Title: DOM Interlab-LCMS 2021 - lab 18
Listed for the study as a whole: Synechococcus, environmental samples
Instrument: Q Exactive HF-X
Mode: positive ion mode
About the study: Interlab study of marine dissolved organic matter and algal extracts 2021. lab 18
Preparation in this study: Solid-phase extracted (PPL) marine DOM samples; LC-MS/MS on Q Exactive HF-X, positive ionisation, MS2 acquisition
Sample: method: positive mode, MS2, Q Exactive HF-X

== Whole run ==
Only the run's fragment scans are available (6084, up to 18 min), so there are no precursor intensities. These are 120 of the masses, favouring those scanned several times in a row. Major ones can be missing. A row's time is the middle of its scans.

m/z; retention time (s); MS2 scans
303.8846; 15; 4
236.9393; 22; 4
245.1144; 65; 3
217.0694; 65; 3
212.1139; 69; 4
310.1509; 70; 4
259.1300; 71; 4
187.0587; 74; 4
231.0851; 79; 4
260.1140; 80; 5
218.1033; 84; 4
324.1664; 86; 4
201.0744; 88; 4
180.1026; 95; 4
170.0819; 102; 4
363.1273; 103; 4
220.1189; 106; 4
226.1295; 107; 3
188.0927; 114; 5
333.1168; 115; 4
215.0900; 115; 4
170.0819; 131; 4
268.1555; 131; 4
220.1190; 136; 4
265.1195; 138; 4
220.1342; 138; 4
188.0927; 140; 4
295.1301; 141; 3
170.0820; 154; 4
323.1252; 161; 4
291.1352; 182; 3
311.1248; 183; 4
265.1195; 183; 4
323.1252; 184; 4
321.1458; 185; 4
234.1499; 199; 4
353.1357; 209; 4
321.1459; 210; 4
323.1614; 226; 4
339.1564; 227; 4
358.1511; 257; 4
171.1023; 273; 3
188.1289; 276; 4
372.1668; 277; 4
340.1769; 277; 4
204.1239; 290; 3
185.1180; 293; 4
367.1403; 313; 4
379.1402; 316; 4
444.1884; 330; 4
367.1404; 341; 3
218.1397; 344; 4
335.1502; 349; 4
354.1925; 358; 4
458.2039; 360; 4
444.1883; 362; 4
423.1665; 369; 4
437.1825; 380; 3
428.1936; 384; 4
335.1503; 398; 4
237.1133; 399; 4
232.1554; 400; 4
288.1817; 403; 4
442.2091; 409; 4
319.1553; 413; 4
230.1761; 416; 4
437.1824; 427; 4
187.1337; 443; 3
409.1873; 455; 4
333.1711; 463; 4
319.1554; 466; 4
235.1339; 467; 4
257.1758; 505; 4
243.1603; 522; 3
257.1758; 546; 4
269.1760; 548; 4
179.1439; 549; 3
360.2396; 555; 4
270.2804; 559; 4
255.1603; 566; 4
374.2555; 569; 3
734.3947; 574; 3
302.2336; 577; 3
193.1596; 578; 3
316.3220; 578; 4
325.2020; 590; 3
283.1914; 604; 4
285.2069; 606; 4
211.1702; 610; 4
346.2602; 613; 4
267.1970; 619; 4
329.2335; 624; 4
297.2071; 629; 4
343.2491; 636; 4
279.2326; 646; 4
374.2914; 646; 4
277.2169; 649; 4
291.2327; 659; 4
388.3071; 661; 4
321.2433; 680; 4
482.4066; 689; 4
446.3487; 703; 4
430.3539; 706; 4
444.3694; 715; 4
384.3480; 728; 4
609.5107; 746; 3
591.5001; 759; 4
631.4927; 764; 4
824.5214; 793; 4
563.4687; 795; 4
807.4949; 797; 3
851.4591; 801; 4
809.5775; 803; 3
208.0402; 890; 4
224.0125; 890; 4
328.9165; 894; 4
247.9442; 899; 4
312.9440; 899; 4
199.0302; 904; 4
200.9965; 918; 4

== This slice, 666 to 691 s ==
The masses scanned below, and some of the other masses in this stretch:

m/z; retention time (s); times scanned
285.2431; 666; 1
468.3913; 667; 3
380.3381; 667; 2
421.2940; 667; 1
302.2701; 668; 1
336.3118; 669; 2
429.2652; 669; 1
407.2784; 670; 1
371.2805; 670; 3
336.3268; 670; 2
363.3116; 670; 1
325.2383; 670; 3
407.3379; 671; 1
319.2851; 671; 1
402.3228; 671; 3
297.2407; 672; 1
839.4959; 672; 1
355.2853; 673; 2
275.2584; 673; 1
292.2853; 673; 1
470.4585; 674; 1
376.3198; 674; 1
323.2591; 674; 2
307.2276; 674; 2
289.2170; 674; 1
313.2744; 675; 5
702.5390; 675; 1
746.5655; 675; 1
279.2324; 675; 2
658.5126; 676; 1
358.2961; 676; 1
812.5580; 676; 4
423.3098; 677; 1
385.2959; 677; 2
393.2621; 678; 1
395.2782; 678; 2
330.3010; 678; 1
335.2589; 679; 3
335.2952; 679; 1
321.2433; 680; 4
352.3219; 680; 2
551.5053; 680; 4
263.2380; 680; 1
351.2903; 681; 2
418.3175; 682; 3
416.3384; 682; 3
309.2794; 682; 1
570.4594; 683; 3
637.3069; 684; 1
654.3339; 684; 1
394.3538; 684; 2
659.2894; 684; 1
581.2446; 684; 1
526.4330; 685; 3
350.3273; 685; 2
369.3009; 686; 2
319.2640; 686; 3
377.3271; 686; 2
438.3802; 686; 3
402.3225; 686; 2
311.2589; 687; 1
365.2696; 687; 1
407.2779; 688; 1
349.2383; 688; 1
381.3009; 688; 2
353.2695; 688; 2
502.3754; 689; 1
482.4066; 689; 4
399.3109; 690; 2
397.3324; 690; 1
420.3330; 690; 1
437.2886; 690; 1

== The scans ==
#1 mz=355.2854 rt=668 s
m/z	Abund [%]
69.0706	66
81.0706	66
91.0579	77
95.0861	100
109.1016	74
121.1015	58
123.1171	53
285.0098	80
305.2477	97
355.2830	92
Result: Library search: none. No confident formula. Low-mass fragments fit 123.1171 C9H15+, 121.1015 C9H13+, 109.1016 C8H13+, 95.0861 C7H11+, 81.0706 C6H9+, 69.0706 C5H9+.

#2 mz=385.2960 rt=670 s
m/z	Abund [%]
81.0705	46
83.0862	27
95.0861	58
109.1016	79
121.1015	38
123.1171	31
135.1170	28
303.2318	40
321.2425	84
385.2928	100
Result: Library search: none. Formula candidates: C22H41O5+, score 0.89. If right, neutral C22H40O5, [M+H]+. Under C22H41O5+: fragments: 321.2425 C20H33O3+, 303.2318 C20H31O2+, 135.1170 C10H15+, 123.1171 C9H15+, 121.1015 C9H13+, 109.1016 C8H13+, 95.0861 C7H11+, 83.0862 C6H11+, 81.0705 C6H9+.

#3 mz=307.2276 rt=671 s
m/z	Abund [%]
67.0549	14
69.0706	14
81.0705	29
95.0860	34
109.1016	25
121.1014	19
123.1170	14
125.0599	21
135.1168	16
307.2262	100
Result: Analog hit: FA 18:2;O | [M+H-H2O]+ | delta +27.9949 | +CO. Ion formula C19H31O3+. The link is tentative.
Assigned peaks:
67.0549 = C5H7+
69.0706 = C5H9+
81.0705 = C6H9+
95.0860 = C7H11+
109.1016 = C8H13+ loss of C11H18O3
121.1014 = C9H13+ loss of C10H18O3
123.1170 = C9H15+ loss of C10H16O3
125.0599 = C7H9O2+ loss of C12H22O
135.1168 = C10H15+ loss of C9H16O3
307.2262 = C19H31O3+ (precursor)

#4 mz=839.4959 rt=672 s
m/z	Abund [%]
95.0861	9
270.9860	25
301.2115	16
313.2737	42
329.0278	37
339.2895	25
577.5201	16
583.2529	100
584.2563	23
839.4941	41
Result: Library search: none. No confident formula. Low-mass fragments fit 95.0861 C7H11+.

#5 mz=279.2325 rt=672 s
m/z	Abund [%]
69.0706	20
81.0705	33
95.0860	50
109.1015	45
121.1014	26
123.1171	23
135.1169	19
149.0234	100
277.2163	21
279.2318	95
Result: Ion formula C18H31O2+; adduct and structure open. Estimated probability 1.00. Class: Fatty Acyls.
Assigned peaks:
69.0706 = C5H9+
81.0705 = C6H9+ loss of C12H22O2
95.0860 = C7H11+ loss of C11H20O2
109.1015 = C8H13+ loss of C10H18O2
121.1014 = C9H13+ loss of C9H18O2
123.1171 = C9H15+ loss of C9H16O2
135.1169 = C10H15+ loss of C8H16O2
279.2318 = C18H31O2+ (precursor)

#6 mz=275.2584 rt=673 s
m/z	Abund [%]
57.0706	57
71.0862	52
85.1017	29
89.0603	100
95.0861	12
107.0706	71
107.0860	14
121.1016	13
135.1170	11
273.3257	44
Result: Tentatively 2-(2-dodecoxyethoxy)ethanol, CCCCCCCCCCCCOCCOCCO or a related isomer (C16H34O3, [M+H]+). Estimated probability 0.65. Class: Organooxygen compounds.
Assigned peaks:
57.0706 = C4H9+
71.0862 = C5H11+
85.1017 = C6H13+ loss of C10H22O3
95.0861 = C7H11+
107.0706 = C4H11O3+ loss of C12H24
107.0860 = C8H11+
121.1016 = C9H13+
135.1170 = C10H15+

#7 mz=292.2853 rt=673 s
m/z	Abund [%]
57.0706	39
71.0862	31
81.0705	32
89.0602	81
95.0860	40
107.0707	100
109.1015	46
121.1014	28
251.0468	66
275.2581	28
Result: Appears at about the same time as scan 6, and together they fit one molecule, C16H34O3, as [M+H]+ there and [M+NH4]+ here. That would make the ion C16H38NO3+.
Assigned peaks:
57.0706 = C4H9+
71.0862 = C5H11+
81.0705 = C6H9+
95.0860 = C7H11+
107.0707 = C4H11O3+ loss of C12H27N
109.1015 = C8H13+
121.1014 = C9H13+
275.2581 = C16H35O3+ loss of NH3

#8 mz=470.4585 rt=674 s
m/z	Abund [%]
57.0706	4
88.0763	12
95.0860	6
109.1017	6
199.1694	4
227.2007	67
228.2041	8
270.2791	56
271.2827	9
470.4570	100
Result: Ion formula C29H60NO3+; adduct and structure open. Estimated probability 0.91.
Assigned peaks:
57.0706 = C4H9+
95.0860 = C7H11+
109.1017 = C8H13+
199.1694 = C12H23O2+
227.2007 = C14H27O2+
270.2791 = C17H36NO+
470.4570 = C29H60NO3+ (precursor)

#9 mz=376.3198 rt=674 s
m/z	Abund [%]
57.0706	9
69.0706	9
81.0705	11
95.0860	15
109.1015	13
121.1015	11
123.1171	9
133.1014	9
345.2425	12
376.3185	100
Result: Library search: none. No confident formula. Low-mass fragments fit 133.1014 C10H13+, 123.1171 C9H15+, 121.1015 C9H13+, 109.1015 C8H13+, 95.0860 C7H11+, 81.0705 C6H9+, 69.0706 C5H9+, 57.0706 C4H9+.

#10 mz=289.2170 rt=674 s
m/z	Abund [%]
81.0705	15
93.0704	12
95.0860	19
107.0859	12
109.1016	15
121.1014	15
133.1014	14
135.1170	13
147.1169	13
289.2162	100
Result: Ion formula C19H29O2+; adduct and structure open. Estimated probability 1.00.
Assigned peaks:
81.0705 = C6H9+
93.0704 = C7H9+ loss of C12H20O2
95.0860 = C7H11+ loss of C12H18O2
107.0859 = C8H11+ loss of C11H18O2
109.1016 = C8H13+ loss of C11H16O2
121.1014 = C9H13+ loss of C10H16O2
133.1014 = C10H13+ loss of C9H16O2
135.1170 = C10H15+ loss of C9H14O2
147.1169 = C11H15+ loss of C8H14O2
289.2162 = C19H29O2+ (precursor)

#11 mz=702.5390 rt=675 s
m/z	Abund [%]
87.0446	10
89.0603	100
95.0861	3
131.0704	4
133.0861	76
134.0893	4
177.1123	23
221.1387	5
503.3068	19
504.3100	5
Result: Tentative composition C35H76NO12+. Estimated probability 0.58.
Ranked candidates for C35H72O12 [M+NH4]+:
CCCCCCCCCCCCCOCCOCCOCCOCCOCCOCCOCCOCCOCCOCCOCCO 41%
not listed 59%
Assigned peaks:
87.0446 = C4H7O2+
89.0603 = C4H9O2+
133.0861 = C6H13O3+
177.1123 = C8H17O4+
221.1387 = C10H21O5+
503.3068 = C22H47O12+ loss of C13H29N

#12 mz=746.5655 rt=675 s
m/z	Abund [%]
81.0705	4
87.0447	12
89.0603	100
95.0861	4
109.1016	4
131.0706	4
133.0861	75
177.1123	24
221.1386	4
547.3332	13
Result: Tentative composition C37H80NO13+. Estimated probability 0.66. Class: Organooxygen compounds.
Ranked candidates for C37H76O13 [M+NH4]+:
CCCCCCCCCCCCCOCCOCCOCCOCCOCCOCCOCCOCCOCCOCCOCCOCCO 16%
CCCCCCCCCCCC(C)OCCOCCOCCOCCOCCOCCOCCOCCOCCOCCOCCOCCO (in silico) 6%
not listed 78%
Assigned peaks:
87.0447 = C4H7O2+
89.0603 = C4H9O2+
95.0861 = C7H11+
109.1016 = C8H13+
131.0706 = C6H11O3+
133.0861 = C6H13O3+
177.1123 = C8H17O4+
221.1386 = C10H21O5+
547.3332 = C24H51O13+ loss of C13H29N

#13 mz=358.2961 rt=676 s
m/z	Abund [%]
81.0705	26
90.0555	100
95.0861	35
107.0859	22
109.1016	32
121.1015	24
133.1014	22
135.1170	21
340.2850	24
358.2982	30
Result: Tentative composition C20H40NO4+. Another ion of the same compound would help confirm this. Estimated probability 0.66.
Assigned peaks:
81.0705 = C6H9+
95.0861 = C7H11+
107.0859 = C8H11+
109.1016 = C8H13+
121.1015 = C9H13+
133.1014 = C10H13+
135.1170 = C10H15+
340.2850 = C20H38NO3+ loss of H2O
358.2982 = C20H40NO4+ (precursor)

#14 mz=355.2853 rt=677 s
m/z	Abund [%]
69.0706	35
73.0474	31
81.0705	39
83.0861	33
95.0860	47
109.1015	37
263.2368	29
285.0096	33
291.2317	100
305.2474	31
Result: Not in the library, but it fragments like Neodihydroprotolichesterinic acid (CC1C(=O)OC(CCCCCCCCCC(C)(C)C)C1C(=O)O) offset by +28.0313 = +C2H4. That gives C21H38O4 ([M+H]+). The link is tentative.
Assigned peaks:
69.0706 = C5H9+
81.0705 = C6H9+
83.0861 = C6H11+
95.0860 = C7H11+
109.1015 = C8H13+
263.2368 = C18H31O+ loss of C3H8O3
291.2317 = C19H31O2+

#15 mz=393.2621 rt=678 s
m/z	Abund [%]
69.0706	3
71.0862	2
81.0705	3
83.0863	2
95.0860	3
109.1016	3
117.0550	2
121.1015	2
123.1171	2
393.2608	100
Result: C21H38NaO5+; most likely C21H38O5 as [M+Na]+. No structure assigned. Another ion of the same compound would help confirm this. Estimated probability 0.73.
Assigned peaks:
69.0706 = C5H9+
71.0862 = C5H11+
81.0705 = C6H9+
83.0863 = C6H11+
95.0860 = C7H11+
109.1016 = C8H13+
117.0550 = C5H9O3+
121.1015 = C9H13+
123.1171 = C9H15+
393.2608 = C21H38NaO5+ (precursor)

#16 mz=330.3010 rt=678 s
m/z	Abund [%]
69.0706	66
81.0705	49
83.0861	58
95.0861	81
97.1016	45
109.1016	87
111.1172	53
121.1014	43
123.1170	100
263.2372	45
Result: C19H40NO3+; most likely C19H36O3 as [M+NH4]+. No structure assigned. Estimated probability 0.95.
Assigned peaks:
69.0706 = C5H9+
81.0705 = C6H9+
83.0861 = C6H11+
95.0861 = C7H11+
97.1016 = C7H13+
109.1016 = C8H13+
111.1172 = C8H15+
121.1014 = C9H13+
123.1170 = C9H15+
263.2372 = C18H31O+

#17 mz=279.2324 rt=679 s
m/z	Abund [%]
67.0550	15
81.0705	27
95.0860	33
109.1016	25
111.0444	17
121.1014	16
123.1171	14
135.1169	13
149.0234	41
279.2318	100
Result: Ion formula C18H31O2+; adduct and structure open. Estimated probability 1.00. Class: Fatty Acyls.
Assigned peaks:
67.0550 = C5H7+
81.0705 = C6H9+ loss of C12H22O2
95.0860 = C7H11+ loss of C11H20O2
109.1016 = C8H13+ loss of C10H18O2
111.0444 = C6H7O2+ loss of C12H24
121.1014 = C9H13+ loss of C9H18O2
123.1171 = C9H15+ loss of C9H16O2
135.1169 = C10H15+ loss of C8H16O2
279.2318 = C18H31O2+ (precursor)

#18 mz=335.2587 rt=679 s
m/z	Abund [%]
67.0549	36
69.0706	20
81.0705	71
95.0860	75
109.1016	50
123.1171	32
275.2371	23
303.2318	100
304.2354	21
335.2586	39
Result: Ion formula C21H35O3+; adduct and structure open. Estimated probability 1.00.
Assigned peaks:
67.0549 = C5H7+
69.0706 = C5H9+
81.0705 = C6H9+
95.0860 = C7H11+
109.1016 = C8H13+
123.1171 = C9H15+
275.2371 = C19H31O+ loss of C2H4O2
303.2318 = C20H31O2+ loss of CH4O
335.2586 = C21H35O3+ (precursor)

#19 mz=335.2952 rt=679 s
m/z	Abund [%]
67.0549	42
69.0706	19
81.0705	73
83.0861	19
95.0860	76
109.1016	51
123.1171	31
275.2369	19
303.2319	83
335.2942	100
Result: Ion formula C22H39O2+; adduct and structure open. Estimated probability 1.00.
Assigned peaks:
67.0549 = C5H7+
69.0706 = C5H9+
81.0705 = C6H9+
83.0861 = C6H11+
95.0860 = C7H11+
109.1016 = C8H13+
123.1171 = C9H15+
275.2369 = C19H31O+ loss of C3H8O
335.2942 = C22H39O2+ (precursor)

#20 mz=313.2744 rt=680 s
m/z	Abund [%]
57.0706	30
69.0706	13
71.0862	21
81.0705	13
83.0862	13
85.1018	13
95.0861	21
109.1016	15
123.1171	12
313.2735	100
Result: Ion formula C19H37O3+; adduct and structure open. Estimated probability 1.00. Class: Glycerolipids.
Assigned peaks:
57.0706 = C4H9+
69.0706 = C5H9+
71.0862 = C5H11+
81.0705 = C6H9+
83.0862 = C6H11+
85.1018 = C6H13+
95.0861 = C7H11+
109.1016 = C8H13+
123.1171 = C9H15+ loss of C10H22O3
313.2735 = C19H37O3+ (precursor)

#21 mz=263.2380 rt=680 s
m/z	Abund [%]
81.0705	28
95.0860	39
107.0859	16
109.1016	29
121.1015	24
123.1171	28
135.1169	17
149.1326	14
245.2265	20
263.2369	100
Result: Ion formula C18H31O+; adduct and structure open. Estimated probability 1.00. Class: Fatty Acyls.
Assigned peaks:
81.0705 = C6H9+ loss of C12H22O
95.0860 = C7H11+ loss of C11H20O
107.0859 = C8H11+ loss of C10H20O
109.1016 = C8H13+ loss of C10H18O
121.1015 = C9H13+ loss of C9H18O
123.1171 = C9H15+ loss of C9H16O
135.1169 = C10H15+ loss of C8H16O
149.1326 = C11H17+ loss of C7H14O
245.2265 = C18H29+ loss of H2O
263.2369 = C18H31O+ (precursor)

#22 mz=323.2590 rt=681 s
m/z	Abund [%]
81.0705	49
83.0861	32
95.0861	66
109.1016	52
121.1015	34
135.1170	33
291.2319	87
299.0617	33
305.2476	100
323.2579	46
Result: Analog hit: FA 18:1;O methyl ester | [M+H-H2O]+ | delta +27.9949 | +CO. Ion formula C20H35O3+. The link is tentative.
Assigned peaks:
81.0705 = C6H9+
83.0861 = C6H11+
95.0861 = C7H11+
109.1016 = C8H13+
121.1015 = C9H13+
135.1170 = C10H15+ loss of C10H20O3
291.2319 = C19H31O2+ loss of CH4O
323.2579 = C20H35O3+ (precursor)

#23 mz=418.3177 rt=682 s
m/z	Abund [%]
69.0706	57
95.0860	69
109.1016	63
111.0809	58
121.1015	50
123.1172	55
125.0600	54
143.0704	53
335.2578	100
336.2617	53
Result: C22H44NO6+; most likely C22H40O6 as [M+NH4]+. No structure assigned. Estimated probability 0.99.
Assigned peaks:
69.0706 = C5H9+
95.0860 = C7H11+
109.1016 = C8H13+
111.0809 = C7H11O+
121.1015 = C9H13+
123.1172 = C9H15+
125.0600 = C7H9O2+
143.0704 = C7H11O3+
335.2578 = C21H35O3+

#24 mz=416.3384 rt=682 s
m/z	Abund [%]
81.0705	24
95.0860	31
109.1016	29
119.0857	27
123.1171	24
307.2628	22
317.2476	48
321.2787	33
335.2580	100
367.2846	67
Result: C23H46NO5+; most likely C23H42O5 as [M+NH4]+. No structure assigned. Estimated probability 0.96.
Assigned peaks:
81.0705 = C6H9+
95.0860 = C7H11+
109.1016 = C8H13+
119.0857 = C9H11+
123.1171 = C9H15+
307.2628 = C20H35O2+
317.2476 = C21H33O2+
321.2787 = C21H37O2+
335.2580 = C21H35O3+
367.2846 = C22H39O4+

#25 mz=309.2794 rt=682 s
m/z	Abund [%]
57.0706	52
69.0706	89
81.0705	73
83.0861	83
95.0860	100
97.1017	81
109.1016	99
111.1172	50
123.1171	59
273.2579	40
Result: Ion formula C20H37O2+; adduct and structure open. Estimated probability 1.00. Class: Fatty Acyls.
Assigned peaks:
57.0706 = C4H9+
69.0706 = C5H9+
81.0705 = C6H9+
83.0861 = C6H11+
95.0860 = C7H11+
97.1017 = C7H13+
109.1016 = C8H13+
111.1172 = C8H15+ loss of C12H22O2
123.1171 = C9H15+ loss of C11H22O2
273.2579 = C20H33+ loss of 2 H2O

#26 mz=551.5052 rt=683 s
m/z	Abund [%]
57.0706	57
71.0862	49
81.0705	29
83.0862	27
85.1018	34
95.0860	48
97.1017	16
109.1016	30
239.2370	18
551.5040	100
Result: Ion formula C35H67O4+; adduct and structure open. Estimated probability 1.00. Class: Glycerolipids.
Assigned peaks:
57.0706 = C4H9+
71.0862 = C5H11+
81.0705 = C6H9+
83.0862 = C6H11+
85.1018 = C6H13+
95.0860 = C7H11+
97.1017 = C7H13+
109.1016 = C8H13+
239.2370 = C16H31O+
551.5040 = C35H67O4+ (precursor)

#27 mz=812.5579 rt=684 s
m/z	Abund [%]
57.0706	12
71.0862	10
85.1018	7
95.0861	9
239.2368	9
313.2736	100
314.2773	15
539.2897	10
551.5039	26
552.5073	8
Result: SQDG 16:0_16:0, C41H78O12S, [M+NH4]+; sulfoquinovosyldiacylglycerol by its class-specific fragments.
Assigned peaks:
57.0706 = C4H9+
71.0862 = C5H11+
85.1018 = C6H13+
95.0861 = C7H11+
239.2368 = C16H31O+
313.2736 = C19H37O3+
539.2897 = C25H47O10S+
551.5039 = C35H67O4+

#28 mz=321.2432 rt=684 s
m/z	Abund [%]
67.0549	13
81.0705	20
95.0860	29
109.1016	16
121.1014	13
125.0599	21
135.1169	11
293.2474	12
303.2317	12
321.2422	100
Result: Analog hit: FA 18:2;O | [M+H-H2O]+ | delta +42.0106 | +C2H2O. Ion formula C20H33O3+. Treat the relationship as a lead only.
Assigned peaks:
67.0549 = C5H7+
81.0705 = C6H9+
95.0860 = C7H11+
109.1016 = C8H13+
121.1014 = C9H13+
125.0599 = C7H9O2+ loss of C13H24O
135.1169 = C10H15+ loss of C10H18O3
303.2317 = C20H31O2+ loss of H2O
321.2422 = C20H33O3+ (precursor)

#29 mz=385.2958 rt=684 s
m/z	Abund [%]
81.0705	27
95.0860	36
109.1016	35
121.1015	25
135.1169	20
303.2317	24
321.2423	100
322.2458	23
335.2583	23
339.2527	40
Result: Ion formula C22H41O5+; adduct and structure open. Estimated probability 0.99.
Assigned peaks:
81.0705 = C6H9+
95.0860 = C7H11+
109.1016 = C8H13+
121.1015 = C9H13+
135.1169 = C10H15+
303.2317 = C20H31O2+
321.2423 = C20H33O3+
335.2583 = C21H35O3+
339.2527 = C20H35O4+ loss of C2H6O

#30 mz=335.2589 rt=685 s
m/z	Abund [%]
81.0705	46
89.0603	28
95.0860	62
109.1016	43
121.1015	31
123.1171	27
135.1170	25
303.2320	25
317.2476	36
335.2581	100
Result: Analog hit: FA 18:3 methyl ester | [M+H]+ | delta +42.0106 | +C2H2O. Ion C21H35O3+, neutral C21H34O3. The scaffold is a hypothesis.
Assigned peaks:
81.0705 = C6H9+
95.0860 = C7H11+
109.1016 = C8H13+
121.1015 = C9H13+
123.1171 = C9H15+
135.1170 = C10H15+
303.2320 = C20H31O2+ loss of CH4O
335.2581 = C21H35O3+ (precursor)

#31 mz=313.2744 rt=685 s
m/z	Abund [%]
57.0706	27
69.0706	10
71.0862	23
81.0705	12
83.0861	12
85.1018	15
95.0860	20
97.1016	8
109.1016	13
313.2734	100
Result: Ion formula C19H37O3+; adduct and structure open. Estimated probability 1.00. Class: Glycerolipids.
Assigned peaks:
57.0706 = C4H9+
69.0706 = C5H9+
71.0862 = C5H11+
81.0705 = C6H9+
83.0861 = C6H11+
85.1018 = C6H13+
95.0860 = C7H11+
97.1016 = C7H13+
109.1016 = C8H13+
313.2734 = C19H37O3+ (precursor)

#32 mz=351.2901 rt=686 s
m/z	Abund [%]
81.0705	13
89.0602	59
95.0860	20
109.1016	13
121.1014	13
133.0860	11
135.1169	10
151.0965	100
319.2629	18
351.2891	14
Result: Ion formula C22H39O3+; adduct and structure open. A better scan would help confirm this. Estimated probability 0.96.
Assigned peaks:
81.0705 = C6H9+
95.0860 = C7H11+
109.1016 = C8H13+
121.1014 = C9H13+
135.1169 = C10H15+
319.2629 = C21H35O2+ loss of CH4O
351.2891 = C22H39O3+ (precursor)

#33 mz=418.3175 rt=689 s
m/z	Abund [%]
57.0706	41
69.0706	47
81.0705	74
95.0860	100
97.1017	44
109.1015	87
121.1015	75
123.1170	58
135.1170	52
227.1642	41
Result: Tentative composition C22H44NO6+. Estimated probability 0.57.
Assigned peaks:
57.0706 = C4H9+
69.0706 = C5H9+
81.0705 = C6H9+
95.0860 = C7H11+
97.1017 = C7H13+
109.1015 = C8H13+
121.1015 = C9H13+
123.1170 = C9H15+
135.1170 = C10H15+
227.1642 = C13H23O3+ loss of C9H21NO3

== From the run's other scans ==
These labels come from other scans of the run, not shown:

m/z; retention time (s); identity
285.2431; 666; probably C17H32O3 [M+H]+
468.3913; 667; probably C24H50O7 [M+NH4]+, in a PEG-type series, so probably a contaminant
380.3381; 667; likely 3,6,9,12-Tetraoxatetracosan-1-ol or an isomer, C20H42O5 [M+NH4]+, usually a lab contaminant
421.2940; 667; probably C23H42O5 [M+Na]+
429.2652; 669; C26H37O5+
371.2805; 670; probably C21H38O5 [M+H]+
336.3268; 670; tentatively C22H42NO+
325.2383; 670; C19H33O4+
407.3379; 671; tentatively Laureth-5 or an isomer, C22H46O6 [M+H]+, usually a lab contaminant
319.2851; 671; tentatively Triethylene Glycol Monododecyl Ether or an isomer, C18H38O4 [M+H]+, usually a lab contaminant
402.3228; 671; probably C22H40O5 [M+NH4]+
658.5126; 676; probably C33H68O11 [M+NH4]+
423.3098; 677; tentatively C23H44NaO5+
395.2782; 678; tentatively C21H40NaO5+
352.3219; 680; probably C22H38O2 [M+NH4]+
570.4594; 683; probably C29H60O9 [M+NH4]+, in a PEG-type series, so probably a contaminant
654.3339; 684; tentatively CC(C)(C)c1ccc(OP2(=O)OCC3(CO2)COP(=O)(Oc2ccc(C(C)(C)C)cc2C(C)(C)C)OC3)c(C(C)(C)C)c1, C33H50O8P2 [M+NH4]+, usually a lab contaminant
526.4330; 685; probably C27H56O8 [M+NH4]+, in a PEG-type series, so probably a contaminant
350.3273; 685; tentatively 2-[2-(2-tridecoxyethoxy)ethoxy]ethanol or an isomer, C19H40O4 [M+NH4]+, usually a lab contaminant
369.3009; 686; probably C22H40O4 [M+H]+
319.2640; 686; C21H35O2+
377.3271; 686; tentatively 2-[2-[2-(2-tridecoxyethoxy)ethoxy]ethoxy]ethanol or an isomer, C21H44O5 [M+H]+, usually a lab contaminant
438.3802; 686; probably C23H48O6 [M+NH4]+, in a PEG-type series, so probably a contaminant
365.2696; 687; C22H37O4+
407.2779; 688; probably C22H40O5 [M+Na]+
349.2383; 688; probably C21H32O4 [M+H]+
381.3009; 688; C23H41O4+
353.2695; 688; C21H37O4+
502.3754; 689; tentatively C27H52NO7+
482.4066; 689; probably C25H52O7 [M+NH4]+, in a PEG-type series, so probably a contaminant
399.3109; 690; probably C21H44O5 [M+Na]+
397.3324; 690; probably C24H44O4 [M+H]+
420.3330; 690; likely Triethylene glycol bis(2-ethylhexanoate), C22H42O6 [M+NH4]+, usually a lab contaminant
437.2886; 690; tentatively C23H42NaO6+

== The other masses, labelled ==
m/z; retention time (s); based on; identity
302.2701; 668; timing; probably [M+NH4]+ of the molecule that gives 285.2431 (C17H32O3)
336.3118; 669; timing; probably [M+NH4]+ of the molecule that gives 319.2851 (tentatively Triethylene Glycol Monododecyl Ether or an isomer), usually a lab contaminant
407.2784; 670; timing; probably [M+Na]+ of the molecule that gives 402.3228 (C22H40O5)
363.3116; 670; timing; probably [M+H]+ of the molecule that gives 380.3381 (likely 3,6,9,12-Tetraoxatetracosan-1-ol or an isomer), usually a lab contaminant
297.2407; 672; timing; probably [M+Na]+ of the molecule that gives 275.2584 (tentatively 2-(2-dodecoxyethoxy)ethanol or an isomer), usually a lab contaminant
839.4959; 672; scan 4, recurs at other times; no label (perhaps background, or a peak's tail)
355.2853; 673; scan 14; probably C21H38O4 [M+H]+
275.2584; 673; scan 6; tentatively 2-(2-dodecoxyethoxy)ethanol or an isomer, C16H34O3 [M+H]+, usually a lab contaminant
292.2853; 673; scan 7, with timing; probably [M+NH4]+ of the molecule that gives 275.2584 (tentatively 2-(2-dodecoxyethoxy)ethanol or an isomer), usually a lab contaminant
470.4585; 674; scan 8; C29H60NO3+
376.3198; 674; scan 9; no label
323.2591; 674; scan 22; C20H35O3+
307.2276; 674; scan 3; C19H31O3+
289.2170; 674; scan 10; C19H29O2+
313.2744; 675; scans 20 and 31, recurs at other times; C19H37O3+ (perhaps background, or a peak's tail)
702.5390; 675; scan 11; tentatively C35H76NO12+
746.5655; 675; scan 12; tentatively C37H80NO13+
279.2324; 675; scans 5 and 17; C18H31O2+
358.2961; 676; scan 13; tentatively C20H40NO4+
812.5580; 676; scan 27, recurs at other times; SQDG 16:0_16:0, C41H78O12S [M+NH4]+ (perhaps background, or a peak's tail)
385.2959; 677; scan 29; C22H41O5+
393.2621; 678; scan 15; probably C21H38O5 [M+Na]+
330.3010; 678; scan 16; probably C19H36O3 [M+NH4]+
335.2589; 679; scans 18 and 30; probably C21H34O3 [M+H]+
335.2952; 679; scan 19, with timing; probably [M+H]+ of the molecule that gives 352.3219 (C22H38O2)
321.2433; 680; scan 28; C20H33O3+
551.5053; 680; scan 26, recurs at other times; C35H67O4+ (perhaps background, or a peak's tail)
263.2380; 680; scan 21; C18H31O+
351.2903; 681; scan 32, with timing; probably [M+H-H2O]+ of the molecule that gives 369.3009 (C22H40O4)
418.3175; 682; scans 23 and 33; probably C22H40O6 [M+NH4]+
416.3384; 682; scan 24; probably C23H42O5 [M+NH4]+
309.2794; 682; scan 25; C20H37O2+
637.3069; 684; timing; probably [M+H]+ of the molecule that gives 654.3339 (C33H50O8P2), usually a lab contaminant
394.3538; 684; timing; probably [M+NH4]+ of the molecule that gives 377.3271 (C21H44O5), usually a lab contaminant
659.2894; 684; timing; probably [M+Na]+ of the molecule that gives 654.3339 (C33H50O8P2), usually a lab contaminant
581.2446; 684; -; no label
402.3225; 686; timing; probably [M+NH4]+ of the molecule that gives 407.2779 (C22H40O5)
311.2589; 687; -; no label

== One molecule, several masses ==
- At 666 s, 2 masses probably come from one molecule, C17H32O3: 285.2431 [M+H]+ and 302.2701 [M+NH4]+.
- At 667 s, 2 masses probably come from one molecule, likely 3,6,9,12-Tetraoxatetracosan-1-ol or an isomer (C20H42O5), usually a lab contaminant: 380.3381 [M+NH4]+ and 363.3116 [M+H]+.
- At 671 s, 2 masses probably come from one molecule, tentatively Triethylene Glycol Monododecyl Ether or an isomer (C18H38O4), usually a lab contaminant: 319.2851 [M+H]+ and 336.3118 [M+NH4]+.
- At 671 s, 2 masses probably come from one molecule, C22H40O5: 402.3228 [M+NH4]+ and 407.2784 [M+Na]+.
- At 673 s, 3 masses probably come from one molecule, tentatively 2-(2-dodecoxyethoxy)ethanol or an isomer (C16H34O3), usually a lab contaminant: 275.2584 [M+H]+, 297.2407 [M+Na]+ and 292.2853 [M+NH4]+.
- At 680 s, 2 masses probably come from one molecule, C22H38O2: 352.3219 [M+NH4]+ and 335.2952 [M+H]+.
- At 684 s, 3 masses probably come from one molecule, tentatively CC(C)(C)c1ccc(OP2(=O)OCC3(CO2)COP(=O)(Oc2ccc(C(C)(C)C)cc2C(C)(C)C)OC3)c(C(C)(C)C)c1 (C33H50O8P2), usually a lab contaminant: 654.3339 [M+NH4]+, 637.3069 [M+H]+ and 659.2894 [M+Na]+.
- At 686 s, 2 masses probably come from one molecule, C22H40O4: 369.3009 [M+H]+ and 351.2903 [M+H-H2O]+.
- At 686 s, 2 masses probably come from one molecule, tentatively 2-[2-[2-(2-tridecoxyethoxy)ethoxy]ethoxy]ethanol or an isomer (C21H44O5), usually a lab contaminant: 377.3271 [M+H]+ and 394.3538 [M+NH4]+.
- At 688 s, 2 masses probably come from one molecule, C22H40O5: 407.2779 [M+Na]+ and 402.3225 [M+NH4]+.